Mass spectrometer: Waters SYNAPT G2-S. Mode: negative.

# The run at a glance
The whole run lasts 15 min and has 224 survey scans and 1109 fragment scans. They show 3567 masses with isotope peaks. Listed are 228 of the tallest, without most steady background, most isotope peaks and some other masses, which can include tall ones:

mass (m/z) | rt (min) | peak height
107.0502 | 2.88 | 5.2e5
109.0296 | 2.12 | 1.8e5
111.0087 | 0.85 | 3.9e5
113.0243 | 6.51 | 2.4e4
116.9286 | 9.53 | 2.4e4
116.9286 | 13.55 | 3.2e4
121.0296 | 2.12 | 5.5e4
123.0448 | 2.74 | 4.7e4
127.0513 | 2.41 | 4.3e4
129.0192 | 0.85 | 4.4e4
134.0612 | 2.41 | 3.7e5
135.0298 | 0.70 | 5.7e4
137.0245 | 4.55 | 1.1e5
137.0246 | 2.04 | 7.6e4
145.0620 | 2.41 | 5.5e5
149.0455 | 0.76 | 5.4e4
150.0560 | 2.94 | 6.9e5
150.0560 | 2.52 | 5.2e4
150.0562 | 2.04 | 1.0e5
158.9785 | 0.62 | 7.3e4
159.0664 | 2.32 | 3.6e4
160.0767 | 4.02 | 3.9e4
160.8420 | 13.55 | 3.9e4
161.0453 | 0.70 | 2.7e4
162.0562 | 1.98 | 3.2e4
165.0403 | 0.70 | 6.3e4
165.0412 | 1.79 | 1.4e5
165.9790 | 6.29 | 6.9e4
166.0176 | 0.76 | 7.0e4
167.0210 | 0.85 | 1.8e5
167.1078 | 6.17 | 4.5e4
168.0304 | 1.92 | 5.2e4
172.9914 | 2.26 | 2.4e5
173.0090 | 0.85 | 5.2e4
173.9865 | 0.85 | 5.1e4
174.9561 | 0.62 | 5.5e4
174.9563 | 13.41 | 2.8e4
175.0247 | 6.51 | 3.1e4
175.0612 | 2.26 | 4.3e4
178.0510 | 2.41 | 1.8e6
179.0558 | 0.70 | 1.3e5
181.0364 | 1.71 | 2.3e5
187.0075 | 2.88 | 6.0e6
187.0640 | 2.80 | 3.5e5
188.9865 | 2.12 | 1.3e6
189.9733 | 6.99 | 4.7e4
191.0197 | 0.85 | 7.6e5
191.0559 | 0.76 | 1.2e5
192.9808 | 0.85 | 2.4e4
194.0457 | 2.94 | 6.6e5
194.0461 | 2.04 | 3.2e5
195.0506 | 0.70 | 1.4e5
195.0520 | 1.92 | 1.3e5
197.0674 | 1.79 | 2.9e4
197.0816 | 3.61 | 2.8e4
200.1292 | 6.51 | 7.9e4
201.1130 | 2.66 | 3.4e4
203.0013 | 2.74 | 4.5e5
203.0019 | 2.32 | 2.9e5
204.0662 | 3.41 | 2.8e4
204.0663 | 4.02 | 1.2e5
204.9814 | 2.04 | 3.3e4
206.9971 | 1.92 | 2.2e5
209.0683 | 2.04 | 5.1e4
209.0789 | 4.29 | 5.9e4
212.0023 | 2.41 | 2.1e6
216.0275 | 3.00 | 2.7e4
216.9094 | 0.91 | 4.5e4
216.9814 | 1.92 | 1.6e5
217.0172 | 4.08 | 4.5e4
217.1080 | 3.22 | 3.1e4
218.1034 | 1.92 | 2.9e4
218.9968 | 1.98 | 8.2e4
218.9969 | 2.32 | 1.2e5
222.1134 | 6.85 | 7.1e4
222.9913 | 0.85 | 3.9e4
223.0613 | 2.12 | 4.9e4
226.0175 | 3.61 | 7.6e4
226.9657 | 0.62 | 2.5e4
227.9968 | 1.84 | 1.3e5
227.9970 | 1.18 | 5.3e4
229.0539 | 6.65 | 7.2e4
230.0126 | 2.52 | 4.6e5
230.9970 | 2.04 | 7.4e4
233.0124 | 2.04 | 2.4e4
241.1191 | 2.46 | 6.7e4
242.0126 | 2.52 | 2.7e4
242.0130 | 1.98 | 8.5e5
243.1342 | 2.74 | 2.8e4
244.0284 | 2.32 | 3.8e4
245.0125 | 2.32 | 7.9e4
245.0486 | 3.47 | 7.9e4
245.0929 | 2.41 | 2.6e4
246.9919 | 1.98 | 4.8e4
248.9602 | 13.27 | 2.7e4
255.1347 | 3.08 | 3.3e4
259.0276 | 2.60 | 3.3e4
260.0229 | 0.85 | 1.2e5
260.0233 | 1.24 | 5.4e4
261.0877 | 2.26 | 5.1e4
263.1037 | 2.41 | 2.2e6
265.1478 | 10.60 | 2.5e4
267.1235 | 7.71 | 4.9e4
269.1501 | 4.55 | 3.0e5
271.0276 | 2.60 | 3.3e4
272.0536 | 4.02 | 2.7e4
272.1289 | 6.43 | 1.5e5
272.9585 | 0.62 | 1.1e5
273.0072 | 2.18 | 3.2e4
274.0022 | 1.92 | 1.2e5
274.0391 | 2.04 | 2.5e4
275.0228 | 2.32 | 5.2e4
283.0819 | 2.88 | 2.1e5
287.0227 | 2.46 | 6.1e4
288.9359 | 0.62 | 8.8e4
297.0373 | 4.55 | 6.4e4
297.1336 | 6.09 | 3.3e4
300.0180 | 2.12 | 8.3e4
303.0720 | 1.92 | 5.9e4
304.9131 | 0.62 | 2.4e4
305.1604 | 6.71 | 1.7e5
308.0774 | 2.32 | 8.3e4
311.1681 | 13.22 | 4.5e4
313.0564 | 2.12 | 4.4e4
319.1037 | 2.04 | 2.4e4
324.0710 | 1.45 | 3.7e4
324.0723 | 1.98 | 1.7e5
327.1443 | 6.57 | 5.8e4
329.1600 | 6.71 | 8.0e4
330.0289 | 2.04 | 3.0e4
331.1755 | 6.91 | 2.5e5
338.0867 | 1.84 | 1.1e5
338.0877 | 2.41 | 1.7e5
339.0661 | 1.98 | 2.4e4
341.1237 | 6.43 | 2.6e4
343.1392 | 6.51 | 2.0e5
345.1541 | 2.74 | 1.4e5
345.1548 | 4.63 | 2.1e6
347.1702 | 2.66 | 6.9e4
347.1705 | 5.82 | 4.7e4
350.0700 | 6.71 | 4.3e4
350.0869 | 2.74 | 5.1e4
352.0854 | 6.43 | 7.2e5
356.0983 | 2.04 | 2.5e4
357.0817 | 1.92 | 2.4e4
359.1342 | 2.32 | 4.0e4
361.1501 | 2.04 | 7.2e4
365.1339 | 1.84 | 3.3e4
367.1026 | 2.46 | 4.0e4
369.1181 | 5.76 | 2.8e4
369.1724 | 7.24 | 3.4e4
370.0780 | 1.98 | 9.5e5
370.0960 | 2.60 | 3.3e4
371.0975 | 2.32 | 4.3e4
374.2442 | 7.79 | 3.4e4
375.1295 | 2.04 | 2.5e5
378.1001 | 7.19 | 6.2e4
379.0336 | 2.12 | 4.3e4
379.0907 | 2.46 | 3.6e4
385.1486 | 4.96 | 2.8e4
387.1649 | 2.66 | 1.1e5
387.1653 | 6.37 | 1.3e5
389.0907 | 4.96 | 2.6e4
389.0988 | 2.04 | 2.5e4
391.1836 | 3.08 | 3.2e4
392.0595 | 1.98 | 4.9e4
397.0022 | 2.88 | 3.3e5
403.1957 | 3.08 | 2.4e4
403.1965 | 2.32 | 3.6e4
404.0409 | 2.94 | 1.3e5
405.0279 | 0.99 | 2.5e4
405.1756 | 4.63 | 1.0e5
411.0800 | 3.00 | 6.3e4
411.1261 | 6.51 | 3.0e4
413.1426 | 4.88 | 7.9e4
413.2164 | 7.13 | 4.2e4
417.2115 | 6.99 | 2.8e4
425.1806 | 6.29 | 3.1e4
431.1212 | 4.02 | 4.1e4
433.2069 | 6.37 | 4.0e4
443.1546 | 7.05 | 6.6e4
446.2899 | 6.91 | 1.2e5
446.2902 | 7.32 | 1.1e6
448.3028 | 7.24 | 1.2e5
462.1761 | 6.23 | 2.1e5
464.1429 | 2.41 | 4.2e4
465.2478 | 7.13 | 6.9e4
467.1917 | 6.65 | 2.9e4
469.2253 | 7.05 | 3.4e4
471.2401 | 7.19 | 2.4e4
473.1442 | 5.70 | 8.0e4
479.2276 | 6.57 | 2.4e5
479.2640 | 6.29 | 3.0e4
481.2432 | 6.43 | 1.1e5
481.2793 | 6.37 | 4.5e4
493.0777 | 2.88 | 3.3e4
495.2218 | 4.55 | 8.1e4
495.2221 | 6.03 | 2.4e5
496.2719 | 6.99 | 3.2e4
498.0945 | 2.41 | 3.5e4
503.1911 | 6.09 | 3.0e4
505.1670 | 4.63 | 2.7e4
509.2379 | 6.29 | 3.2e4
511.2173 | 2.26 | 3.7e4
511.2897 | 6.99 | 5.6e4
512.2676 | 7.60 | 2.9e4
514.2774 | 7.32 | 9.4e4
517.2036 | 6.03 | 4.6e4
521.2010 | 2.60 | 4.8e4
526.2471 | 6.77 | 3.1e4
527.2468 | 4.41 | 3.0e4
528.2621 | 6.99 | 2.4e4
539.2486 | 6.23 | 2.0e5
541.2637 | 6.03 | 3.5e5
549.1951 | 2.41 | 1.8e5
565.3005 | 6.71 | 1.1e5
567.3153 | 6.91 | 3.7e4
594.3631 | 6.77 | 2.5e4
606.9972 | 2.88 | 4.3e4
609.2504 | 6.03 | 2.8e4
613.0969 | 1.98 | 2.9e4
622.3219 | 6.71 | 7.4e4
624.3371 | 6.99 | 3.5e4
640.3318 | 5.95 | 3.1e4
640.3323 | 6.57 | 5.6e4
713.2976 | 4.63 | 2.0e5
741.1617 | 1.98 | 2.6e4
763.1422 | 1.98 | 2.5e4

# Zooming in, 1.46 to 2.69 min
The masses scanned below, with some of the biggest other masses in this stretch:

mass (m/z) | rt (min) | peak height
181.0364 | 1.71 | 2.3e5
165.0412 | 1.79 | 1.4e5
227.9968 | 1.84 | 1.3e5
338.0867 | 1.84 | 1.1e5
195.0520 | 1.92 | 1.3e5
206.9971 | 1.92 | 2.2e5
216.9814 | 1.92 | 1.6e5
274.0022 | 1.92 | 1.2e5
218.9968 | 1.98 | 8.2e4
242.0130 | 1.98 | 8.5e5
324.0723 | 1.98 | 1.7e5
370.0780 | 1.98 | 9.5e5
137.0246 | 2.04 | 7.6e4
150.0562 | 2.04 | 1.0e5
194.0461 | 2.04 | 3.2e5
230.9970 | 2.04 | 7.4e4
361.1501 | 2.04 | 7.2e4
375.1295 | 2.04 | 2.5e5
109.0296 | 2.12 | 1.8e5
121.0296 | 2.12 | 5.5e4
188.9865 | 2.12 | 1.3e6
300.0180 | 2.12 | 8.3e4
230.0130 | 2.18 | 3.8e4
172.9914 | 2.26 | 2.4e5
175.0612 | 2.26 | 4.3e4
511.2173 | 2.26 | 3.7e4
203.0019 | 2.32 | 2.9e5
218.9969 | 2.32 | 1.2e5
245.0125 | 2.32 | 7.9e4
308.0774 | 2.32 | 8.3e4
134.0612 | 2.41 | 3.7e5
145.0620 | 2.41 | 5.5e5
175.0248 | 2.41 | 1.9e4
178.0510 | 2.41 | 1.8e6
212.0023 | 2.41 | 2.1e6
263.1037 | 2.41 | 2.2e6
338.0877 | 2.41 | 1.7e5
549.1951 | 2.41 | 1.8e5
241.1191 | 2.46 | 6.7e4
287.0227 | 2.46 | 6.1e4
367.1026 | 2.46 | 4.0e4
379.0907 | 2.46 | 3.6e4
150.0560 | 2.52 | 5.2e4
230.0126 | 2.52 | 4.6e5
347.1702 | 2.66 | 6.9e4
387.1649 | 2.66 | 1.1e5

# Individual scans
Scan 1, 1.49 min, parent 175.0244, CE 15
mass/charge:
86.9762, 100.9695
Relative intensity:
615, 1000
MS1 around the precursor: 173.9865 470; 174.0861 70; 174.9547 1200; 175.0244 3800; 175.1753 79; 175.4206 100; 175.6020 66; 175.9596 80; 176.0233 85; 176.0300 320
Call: Ion formula C6H7O6-; adduct and structure open. This scan alone may not settle the call. Much of the strong signal is not assigned to this ion.

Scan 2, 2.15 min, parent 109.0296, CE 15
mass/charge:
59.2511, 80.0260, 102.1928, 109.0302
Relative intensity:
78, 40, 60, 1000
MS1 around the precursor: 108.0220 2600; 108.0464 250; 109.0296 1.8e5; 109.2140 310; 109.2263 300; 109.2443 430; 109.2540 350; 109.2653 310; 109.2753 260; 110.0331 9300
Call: Ion formula C6H5O2-; adduct and structure open. This scan alone may not settle the call.

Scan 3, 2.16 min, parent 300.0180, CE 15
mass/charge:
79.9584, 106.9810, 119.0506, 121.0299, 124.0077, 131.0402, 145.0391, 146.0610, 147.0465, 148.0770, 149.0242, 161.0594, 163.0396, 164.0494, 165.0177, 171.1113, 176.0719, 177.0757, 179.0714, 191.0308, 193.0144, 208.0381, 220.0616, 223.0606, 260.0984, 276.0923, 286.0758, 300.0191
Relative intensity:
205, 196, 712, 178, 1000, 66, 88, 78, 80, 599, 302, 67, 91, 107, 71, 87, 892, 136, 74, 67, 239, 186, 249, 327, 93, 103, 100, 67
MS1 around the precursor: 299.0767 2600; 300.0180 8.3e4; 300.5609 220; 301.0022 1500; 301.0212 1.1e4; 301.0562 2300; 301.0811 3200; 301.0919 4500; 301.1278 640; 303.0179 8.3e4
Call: C11H10NO7S-; most likely C11H11NO7S as [M-H]-. No structure assigned. Confidence 0.95.
Structure candidates for C11H11NO7S [M-H]-, most likely first: 2-[[(E)-3-(3-sulfooxyphenyl)prop-2-enoyl]amino]acetic acid, O=C(O)CNC(=O)C=Cc1cccc(OS(=O)(=O)O)c1, p=0.20; C=C(C(=O)NCC(=O)O)c1ccc(OS(=O)(=O)O)cc1 (in silico), p=0.03; other, p=0.77
Peaks: 300.0191: C11H10NO7S- (precursor); 220.0616: C11H10NO4- (loss of SO3); 193.0144: C9H5O5-; 176.0719: C10H10NO2-; 163.0396: C9H7O3-; 149.0242: C8H5O3-; 148.0770: C9H10NO-; 147.0465: C9H7O2-; 146.0610: C9H8NO-; 121.0299: C7H5O2-; 119.0506: C8H7O-; 106.9810: C2H3O3S-

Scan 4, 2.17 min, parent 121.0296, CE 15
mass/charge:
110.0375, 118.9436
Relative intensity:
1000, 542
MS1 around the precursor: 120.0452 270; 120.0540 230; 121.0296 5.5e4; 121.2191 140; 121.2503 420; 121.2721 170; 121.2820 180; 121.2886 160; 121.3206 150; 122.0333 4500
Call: Elutes with scan 3, which has this ion among its fragments, so it may be a piece broken off in the ion source. Without that clue: Tentative composition C7H5O2-. This ion alone may not settle the call. Much of the strong signal is not assigned to this ion.

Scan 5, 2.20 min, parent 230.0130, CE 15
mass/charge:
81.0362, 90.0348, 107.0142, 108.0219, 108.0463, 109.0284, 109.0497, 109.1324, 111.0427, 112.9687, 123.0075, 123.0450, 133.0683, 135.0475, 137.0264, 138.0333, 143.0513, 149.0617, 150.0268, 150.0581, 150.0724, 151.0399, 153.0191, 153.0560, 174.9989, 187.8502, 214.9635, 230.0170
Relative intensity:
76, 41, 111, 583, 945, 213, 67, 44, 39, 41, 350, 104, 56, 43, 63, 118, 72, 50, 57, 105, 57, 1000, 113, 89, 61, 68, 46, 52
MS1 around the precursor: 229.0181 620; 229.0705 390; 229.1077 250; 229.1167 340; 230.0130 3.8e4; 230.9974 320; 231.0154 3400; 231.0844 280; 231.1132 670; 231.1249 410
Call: Tentatively Paracetamol sulfate, CC(=O)Nc1ccc(OS(=O)(=O)O)cc1 or a related isomer (C8H9NO5S, [M-H]-). Confidence 0.56.
Peaks: 153.0191: C7H5O4- (loss of CH3NOS); 151.0399: C8H7O3- (loss of HNO2S); 123.0450: C7H7O2-; 109.0284: C6H5O2-; 108.0463: C6H6NO-; 90.0348: C6H4N-

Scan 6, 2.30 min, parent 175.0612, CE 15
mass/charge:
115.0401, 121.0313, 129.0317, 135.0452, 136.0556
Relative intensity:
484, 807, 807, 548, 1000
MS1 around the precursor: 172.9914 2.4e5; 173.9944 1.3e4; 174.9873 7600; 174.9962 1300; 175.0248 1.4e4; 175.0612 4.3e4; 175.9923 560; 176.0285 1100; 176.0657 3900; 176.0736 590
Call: Tentative composition C7H11O5-. Much of the strong signal is not assigned to this ion.

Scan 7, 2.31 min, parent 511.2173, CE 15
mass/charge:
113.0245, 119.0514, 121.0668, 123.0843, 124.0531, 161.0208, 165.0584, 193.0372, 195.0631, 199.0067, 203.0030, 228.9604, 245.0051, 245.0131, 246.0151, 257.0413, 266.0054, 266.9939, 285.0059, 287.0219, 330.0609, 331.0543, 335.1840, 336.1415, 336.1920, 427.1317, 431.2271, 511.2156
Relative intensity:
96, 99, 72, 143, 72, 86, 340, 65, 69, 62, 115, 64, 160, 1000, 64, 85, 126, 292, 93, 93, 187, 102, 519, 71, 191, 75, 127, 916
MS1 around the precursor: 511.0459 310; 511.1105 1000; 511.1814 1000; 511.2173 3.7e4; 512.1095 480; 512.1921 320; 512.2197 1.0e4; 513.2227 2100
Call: Tentative composition C25H35O11-. Confidence 0.54.
Peaks: 511.2156: C25H35O11- (precursor); 335.1840: C19H27O5-; 193.0372: C6H9O7-; 121.0668: C8H9O-; 119.0514: C8H7O-; 113.0245: C5H5O3-

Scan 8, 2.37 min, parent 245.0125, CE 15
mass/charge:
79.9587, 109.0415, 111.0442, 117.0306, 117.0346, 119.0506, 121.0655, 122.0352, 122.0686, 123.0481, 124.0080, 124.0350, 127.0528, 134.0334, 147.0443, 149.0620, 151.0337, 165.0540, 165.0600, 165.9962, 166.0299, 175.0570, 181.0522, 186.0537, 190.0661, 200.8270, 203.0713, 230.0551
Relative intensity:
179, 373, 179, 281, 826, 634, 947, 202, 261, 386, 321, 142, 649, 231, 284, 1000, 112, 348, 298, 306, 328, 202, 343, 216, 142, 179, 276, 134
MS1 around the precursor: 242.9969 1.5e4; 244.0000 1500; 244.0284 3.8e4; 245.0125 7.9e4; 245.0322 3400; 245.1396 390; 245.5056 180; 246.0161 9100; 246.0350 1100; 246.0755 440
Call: Tentative composition C9H9O6S-. This scan alone may not settle the call.

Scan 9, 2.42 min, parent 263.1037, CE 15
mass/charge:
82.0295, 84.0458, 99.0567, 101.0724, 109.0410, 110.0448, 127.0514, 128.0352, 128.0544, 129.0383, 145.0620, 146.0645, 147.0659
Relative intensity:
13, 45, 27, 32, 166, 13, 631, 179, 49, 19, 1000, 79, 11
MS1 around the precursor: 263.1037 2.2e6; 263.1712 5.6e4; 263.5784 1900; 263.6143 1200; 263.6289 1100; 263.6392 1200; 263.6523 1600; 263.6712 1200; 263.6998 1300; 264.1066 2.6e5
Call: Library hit: Phenylacetylglutamine; C13H16N2O4; [M-H]-; N=C(O)CCC(N=C(O)Cc1ccccc1)C(=O)O.
Peaks: 145.0620: C5H9N2O3-; 128.0352: C5H6NO3- (*C(CCC(=N)O)C(=O)O); 127.0514: C5H7N2O2-; 109.0410: C5H5N2O-; 101.0724: C4H9N2O-; 84.0458: C4H6NO-

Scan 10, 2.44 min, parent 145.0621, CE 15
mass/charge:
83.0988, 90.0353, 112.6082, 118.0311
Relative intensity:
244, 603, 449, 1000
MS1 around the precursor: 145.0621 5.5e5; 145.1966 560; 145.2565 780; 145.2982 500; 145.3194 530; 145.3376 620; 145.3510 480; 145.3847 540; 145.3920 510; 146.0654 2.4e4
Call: Elutes with scan 9, whose fragments include this mass, so it may be a piece formed before the scan. From this scan alone: Tentative composition C5H9N2O3-. Much of the strong signal is not assigned to this ion.

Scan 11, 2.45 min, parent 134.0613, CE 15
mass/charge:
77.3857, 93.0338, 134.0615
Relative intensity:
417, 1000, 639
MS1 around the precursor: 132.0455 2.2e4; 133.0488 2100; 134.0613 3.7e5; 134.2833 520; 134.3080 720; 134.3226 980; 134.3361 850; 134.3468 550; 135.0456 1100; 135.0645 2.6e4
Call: Tentative composition C8H8NO-. This scan alone may not settle the call. Confidence 0.75.
Peaks: 134.0615: C8H8NO- (precursor); 93.0338: C6H5O- (loss of C2H3N)

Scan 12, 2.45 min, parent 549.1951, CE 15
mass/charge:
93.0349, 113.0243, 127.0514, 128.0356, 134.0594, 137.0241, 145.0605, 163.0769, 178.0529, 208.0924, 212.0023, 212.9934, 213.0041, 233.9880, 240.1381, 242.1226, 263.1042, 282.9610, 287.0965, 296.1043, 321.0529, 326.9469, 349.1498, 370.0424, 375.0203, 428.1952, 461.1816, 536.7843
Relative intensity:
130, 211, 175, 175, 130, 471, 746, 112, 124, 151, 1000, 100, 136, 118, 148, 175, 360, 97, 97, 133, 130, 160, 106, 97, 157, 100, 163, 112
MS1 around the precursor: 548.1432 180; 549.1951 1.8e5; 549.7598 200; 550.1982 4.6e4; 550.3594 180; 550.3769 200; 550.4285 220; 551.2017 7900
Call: Elutes with scan 9, and together they fit one molecule, C13H16N2O4, as [M-H]- there and [2M+Na-2H]- here. Without that clue: Unknown.

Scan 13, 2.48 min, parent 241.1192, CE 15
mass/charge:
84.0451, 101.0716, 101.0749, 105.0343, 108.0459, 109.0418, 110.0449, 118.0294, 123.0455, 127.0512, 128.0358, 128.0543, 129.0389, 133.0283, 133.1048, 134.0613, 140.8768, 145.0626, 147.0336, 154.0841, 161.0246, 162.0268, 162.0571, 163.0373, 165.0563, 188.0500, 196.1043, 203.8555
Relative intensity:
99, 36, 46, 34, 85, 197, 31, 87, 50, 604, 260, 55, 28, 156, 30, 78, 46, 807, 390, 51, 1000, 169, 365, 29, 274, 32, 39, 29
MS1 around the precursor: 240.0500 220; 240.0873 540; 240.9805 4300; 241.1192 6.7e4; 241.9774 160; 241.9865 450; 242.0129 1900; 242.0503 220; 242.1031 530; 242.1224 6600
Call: C11H17N2O4-; most likely C11H18N2O4 as [M-H]-. No structure assigned. Confidence 0.93.
Structure candidates for C11H18N2O4 [M-H]-, most likely first: CCC=CCC(=O)NC(CCC(N)=O)C(=O)O (in silico), p=0.12; other, p=0.88
Peaks: 165.0563: C9H9O3- (loss of C2H8N2O); 162.0571: C9H8NO2-; 145.0626: C5H9N2O3- (loss of C6H8O); 134.0613: C8H8NO-; 133.0283: C8H5O2-; 128.0358: C5H6NO3-; 127.0512: C5H7N2O2-; 123.0455: C7H7O2-; 118.0294: C7H4NO-; 109.0418: C5H5N2O-; 108.0459: C6H6NO-; 84.0451: C4H6NO-

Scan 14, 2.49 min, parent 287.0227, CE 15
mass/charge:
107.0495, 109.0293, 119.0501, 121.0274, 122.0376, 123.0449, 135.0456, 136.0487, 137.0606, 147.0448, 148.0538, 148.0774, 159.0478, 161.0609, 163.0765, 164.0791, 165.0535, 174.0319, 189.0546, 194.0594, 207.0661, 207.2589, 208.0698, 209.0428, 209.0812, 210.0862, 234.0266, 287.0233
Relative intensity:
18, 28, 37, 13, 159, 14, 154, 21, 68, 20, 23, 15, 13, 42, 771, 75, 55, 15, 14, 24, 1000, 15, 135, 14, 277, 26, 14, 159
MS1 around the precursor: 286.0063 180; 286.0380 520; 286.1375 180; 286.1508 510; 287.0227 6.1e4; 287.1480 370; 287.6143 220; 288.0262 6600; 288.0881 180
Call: C11H11O7S-; most likely C11H12O7S as [M-H]-. No structure assigned. Confidence 0.83.
Structure candidates for C11H12O7S [M-H]-, most likely first: O=C1CCC(Cc2ccc(O)c(OS(=O)(=O)O)c2)O1, p=0.06; O=C1CCC(Cc2ccc(OS(=O)(=O)O)c(O)c2)O1, p=0.05; other, p=0.89
Peaks: 287.0233: C11H11O7S- (precursor); 207.0661: C11H11O4- (loss of SO3); 163.0765: C10H11O2-; 161.0609: C10H9O2-; 137.0606: C8H9O2-; 135.0456: C8H7O2-

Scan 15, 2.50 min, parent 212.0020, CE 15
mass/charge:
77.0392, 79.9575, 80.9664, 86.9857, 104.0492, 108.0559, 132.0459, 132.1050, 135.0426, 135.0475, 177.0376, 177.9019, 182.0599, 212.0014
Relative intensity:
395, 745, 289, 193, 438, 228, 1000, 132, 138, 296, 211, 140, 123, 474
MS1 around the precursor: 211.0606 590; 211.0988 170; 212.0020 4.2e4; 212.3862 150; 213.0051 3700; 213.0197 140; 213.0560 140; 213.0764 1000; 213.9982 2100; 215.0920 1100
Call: [M-H]- of C8H7NO4S; best candidate, uncertain: Indoxyl sulfate, O=S(=O)(O)Oc1c[nH]c2ccccc12. This scan alone may not settle the call. Confidence 0.53.
Structure candidates for C8H7NO4S [M-H]-, most likely first: Indoxyl sulfate, O=S(=O)(O)Oc1c[nH]c2ccccc12, p=0.53; other, p=0.47
Peaks: 212.0014: C8H6NO4S- (precursor); 132.0459: C8H6NO- (loss of SO3); 80.9664: HO3S-; 77.0392: C6H5-

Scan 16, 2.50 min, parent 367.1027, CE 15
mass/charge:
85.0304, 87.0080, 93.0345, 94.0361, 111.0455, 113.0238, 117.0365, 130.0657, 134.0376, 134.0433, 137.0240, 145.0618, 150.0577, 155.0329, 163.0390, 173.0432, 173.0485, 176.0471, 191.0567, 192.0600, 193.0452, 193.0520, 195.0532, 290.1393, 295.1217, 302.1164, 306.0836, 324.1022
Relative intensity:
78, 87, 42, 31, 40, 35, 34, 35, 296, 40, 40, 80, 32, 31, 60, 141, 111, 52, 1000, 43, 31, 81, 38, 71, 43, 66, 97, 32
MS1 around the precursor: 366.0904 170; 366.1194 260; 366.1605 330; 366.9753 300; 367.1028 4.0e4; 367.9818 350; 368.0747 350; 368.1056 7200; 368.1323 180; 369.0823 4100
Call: C17H20O9, [M-H]-: 3-O-Feruloylquinic acid or an isomer (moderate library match). COc1cc(C=CC(=O)OC2CC(O)(C(=O)O)CC(O)C2O)ccc1O Ambiguous: 4-Feruloylquinic acid (COc1cc(C=CC(=O)OC2C(O)CC(O)(C(=O)O)CC2O)ccc1O) fits too.
Peaks: 193.0520: C10H9O4-; 191.0567: C7H11O6-; 137.0240: C7H5O3-; 113.0238: C5H5O3-; 111.0455: C6H7O2-; 93.0345: C6H5O-; 87.0080: C3H3O3-; 85.0304: C4H5O2-

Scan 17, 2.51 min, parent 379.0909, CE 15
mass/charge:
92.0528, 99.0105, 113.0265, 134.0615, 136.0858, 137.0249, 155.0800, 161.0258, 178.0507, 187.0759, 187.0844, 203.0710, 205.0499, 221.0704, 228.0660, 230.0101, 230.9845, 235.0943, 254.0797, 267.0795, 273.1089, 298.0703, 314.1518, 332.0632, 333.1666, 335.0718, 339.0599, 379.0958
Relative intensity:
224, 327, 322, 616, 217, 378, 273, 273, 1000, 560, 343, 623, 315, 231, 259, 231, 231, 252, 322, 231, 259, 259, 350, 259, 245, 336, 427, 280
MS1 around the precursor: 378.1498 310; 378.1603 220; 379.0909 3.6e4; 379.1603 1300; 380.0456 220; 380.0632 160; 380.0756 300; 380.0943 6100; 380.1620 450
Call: C18H14F3N2O4-; most likely C18H15F3N2O4 as [M-H]-. No structure assigned. This scan alone may not settle the call. Confidence 0.92.
Peaks: 379.0958: C18H14F3N2O4- (precursor); 339.0599: C15H10F3N2O4- (loss of C3H4); 221.0704: C14H9N2O-; 187.0759: C12H11O2-; 113.0265: C2H6FO4-; 92.0528: C3H7FNO-

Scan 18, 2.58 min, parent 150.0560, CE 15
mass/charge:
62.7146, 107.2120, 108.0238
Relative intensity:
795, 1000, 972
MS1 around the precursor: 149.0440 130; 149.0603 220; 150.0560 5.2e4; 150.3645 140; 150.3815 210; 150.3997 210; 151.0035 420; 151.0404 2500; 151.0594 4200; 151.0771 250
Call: Ion formula C8H8NO2-; adduct and structure open. This scan alone may not settle the call. Much of the strong signal is not assigned to this ion.

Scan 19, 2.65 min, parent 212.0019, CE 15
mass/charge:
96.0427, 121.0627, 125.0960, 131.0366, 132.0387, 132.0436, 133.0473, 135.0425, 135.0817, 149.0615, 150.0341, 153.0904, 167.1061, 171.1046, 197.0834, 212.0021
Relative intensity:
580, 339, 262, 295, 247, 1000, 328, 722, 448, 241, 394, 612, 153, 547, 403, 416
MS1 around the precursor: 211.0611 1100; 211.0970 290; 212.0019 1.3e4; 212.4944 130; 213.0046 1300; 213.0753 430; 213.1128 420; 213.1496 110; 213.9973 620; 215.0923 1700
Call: Tentative composition C8H6NO4S-. This scan alone may not settle the call. Much of the strong signal is not assigned to this ion.

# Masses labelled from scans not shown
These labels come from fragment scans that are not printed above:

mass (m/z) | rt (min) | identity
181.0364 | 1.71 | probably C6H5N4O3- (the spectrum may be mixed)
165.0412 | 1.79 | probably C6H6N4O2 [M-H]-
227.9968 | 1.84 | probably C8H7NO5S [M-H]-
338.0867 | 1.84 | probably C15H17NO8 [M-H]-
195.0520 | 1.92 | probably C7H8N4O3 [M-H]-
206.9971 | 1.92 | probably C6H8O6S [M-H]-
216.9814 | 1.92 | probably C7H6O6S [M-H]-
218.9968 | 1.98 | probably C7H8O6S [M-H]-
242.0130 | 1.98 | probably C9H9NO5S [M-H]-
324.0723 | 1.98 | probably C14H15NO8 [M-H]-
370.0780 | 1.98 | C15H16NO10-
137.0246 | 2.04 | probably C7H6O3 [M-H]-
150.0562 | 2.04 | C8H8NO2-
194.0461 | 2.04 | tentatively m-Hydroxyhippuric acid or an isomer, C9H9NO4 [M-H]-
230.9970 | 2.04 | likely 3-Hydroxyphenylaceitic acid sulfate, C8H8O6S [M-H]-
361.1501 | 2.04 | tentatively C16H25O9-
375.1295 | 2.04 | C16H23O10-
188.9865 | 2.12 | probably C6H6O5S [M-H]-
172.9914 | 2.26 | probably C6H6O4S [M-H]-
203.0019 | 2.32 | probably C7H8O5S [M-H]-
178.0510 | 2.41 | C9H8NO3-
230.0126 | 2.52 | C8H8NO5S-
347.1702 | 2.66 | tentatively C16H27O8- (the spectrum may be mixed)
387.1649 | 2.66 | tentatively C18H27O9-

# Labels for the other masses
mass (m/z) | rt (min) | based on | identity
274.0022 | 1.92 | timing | probably [M+HCOO]- of the molecule that gives 227.9968 (C8H7NO5S)
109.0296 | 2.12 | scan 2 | probably C6H5O2-
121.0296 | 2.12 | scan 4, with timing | C7H5O2-, probably an in-source fragment of the molecule that gives 300.0180 (C11H11NO7S)
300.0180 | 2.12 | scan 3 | probably C11H11NO7S [M-H]-
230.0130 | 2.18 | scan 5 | tentatively Paracetamol sulfate or an isomer, C8H9NO5S [M-H]-
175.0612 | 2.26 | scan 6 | tentatively C7H11O5- (the spectrum may be mixed)
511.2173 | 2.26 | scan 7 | tentatively C25H35O11-
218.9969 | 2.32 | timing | probably [M+HCOO]- of the molecule that gives 172.9914 (C6H6O4S)
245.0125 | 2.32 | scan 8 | tentatively C9H9O6S-
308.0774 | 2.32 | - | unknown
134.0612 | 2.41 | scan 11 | tentatively C8H8NO-
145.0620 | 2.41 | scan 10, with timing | C5H9N2O3-, probably an in-source fragment of the molecule that gives 263.1037 (putatively Phenylacetylglutamine)
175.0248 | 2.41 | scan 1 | probably C6H7O6- (the spectrum may be mixed)
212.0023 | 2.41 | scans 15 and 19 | tentatively Indoxyl sulfate, C8H7NO4S [M-H]-
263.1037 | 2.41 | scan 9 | putatively Phenylacetylglutamine, C13H16N2O4 [M-H]-
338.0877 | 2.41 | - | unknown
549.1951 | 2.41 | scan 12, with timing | probably [2M+Na-2H]- of the molecule that gives 263.1037 (putatively Phenylacetylglutamine)
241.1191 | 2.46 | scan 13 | probably C11H18N2O4 [M-H]-
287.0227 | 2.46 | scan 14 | probably C11H12O7S [M-H]-
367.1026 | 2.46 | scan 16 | tentatively 3-O-Feruloylquinic acid or an isomer, C17H20O9 [M-H]-
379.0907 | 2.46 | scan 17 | probably C18H15F3N2O4 [M-H]-
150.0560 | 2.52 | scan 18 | probably C8H8NO2- (the spectrum may be mixed)

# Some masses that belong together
- At 1.84 min, 2 masses probably come from one molecule, C8H7NO5S: 227.9968 [M-H]- and 274.0022 [M+HCOO]-.
- At 2.12 min, 2 masses probably come from one molecule, C11H11NO7S: 300.0180 [M-H]- and 121.0296 fragment.
- At 2.26 min, 2 masses probably come from one molecule, C6H6O4S: 172.9914 [M-H]- and 218.9969 [M+HCOO]-.
- At 2.41 min, 3 masses probably come from one molecule, putatively Phenylacetylglutamine (C13H16N2O4): 263.1037 [M-H]-, 549.1951 [2M+Na-2H]- and 145.0620 fragment.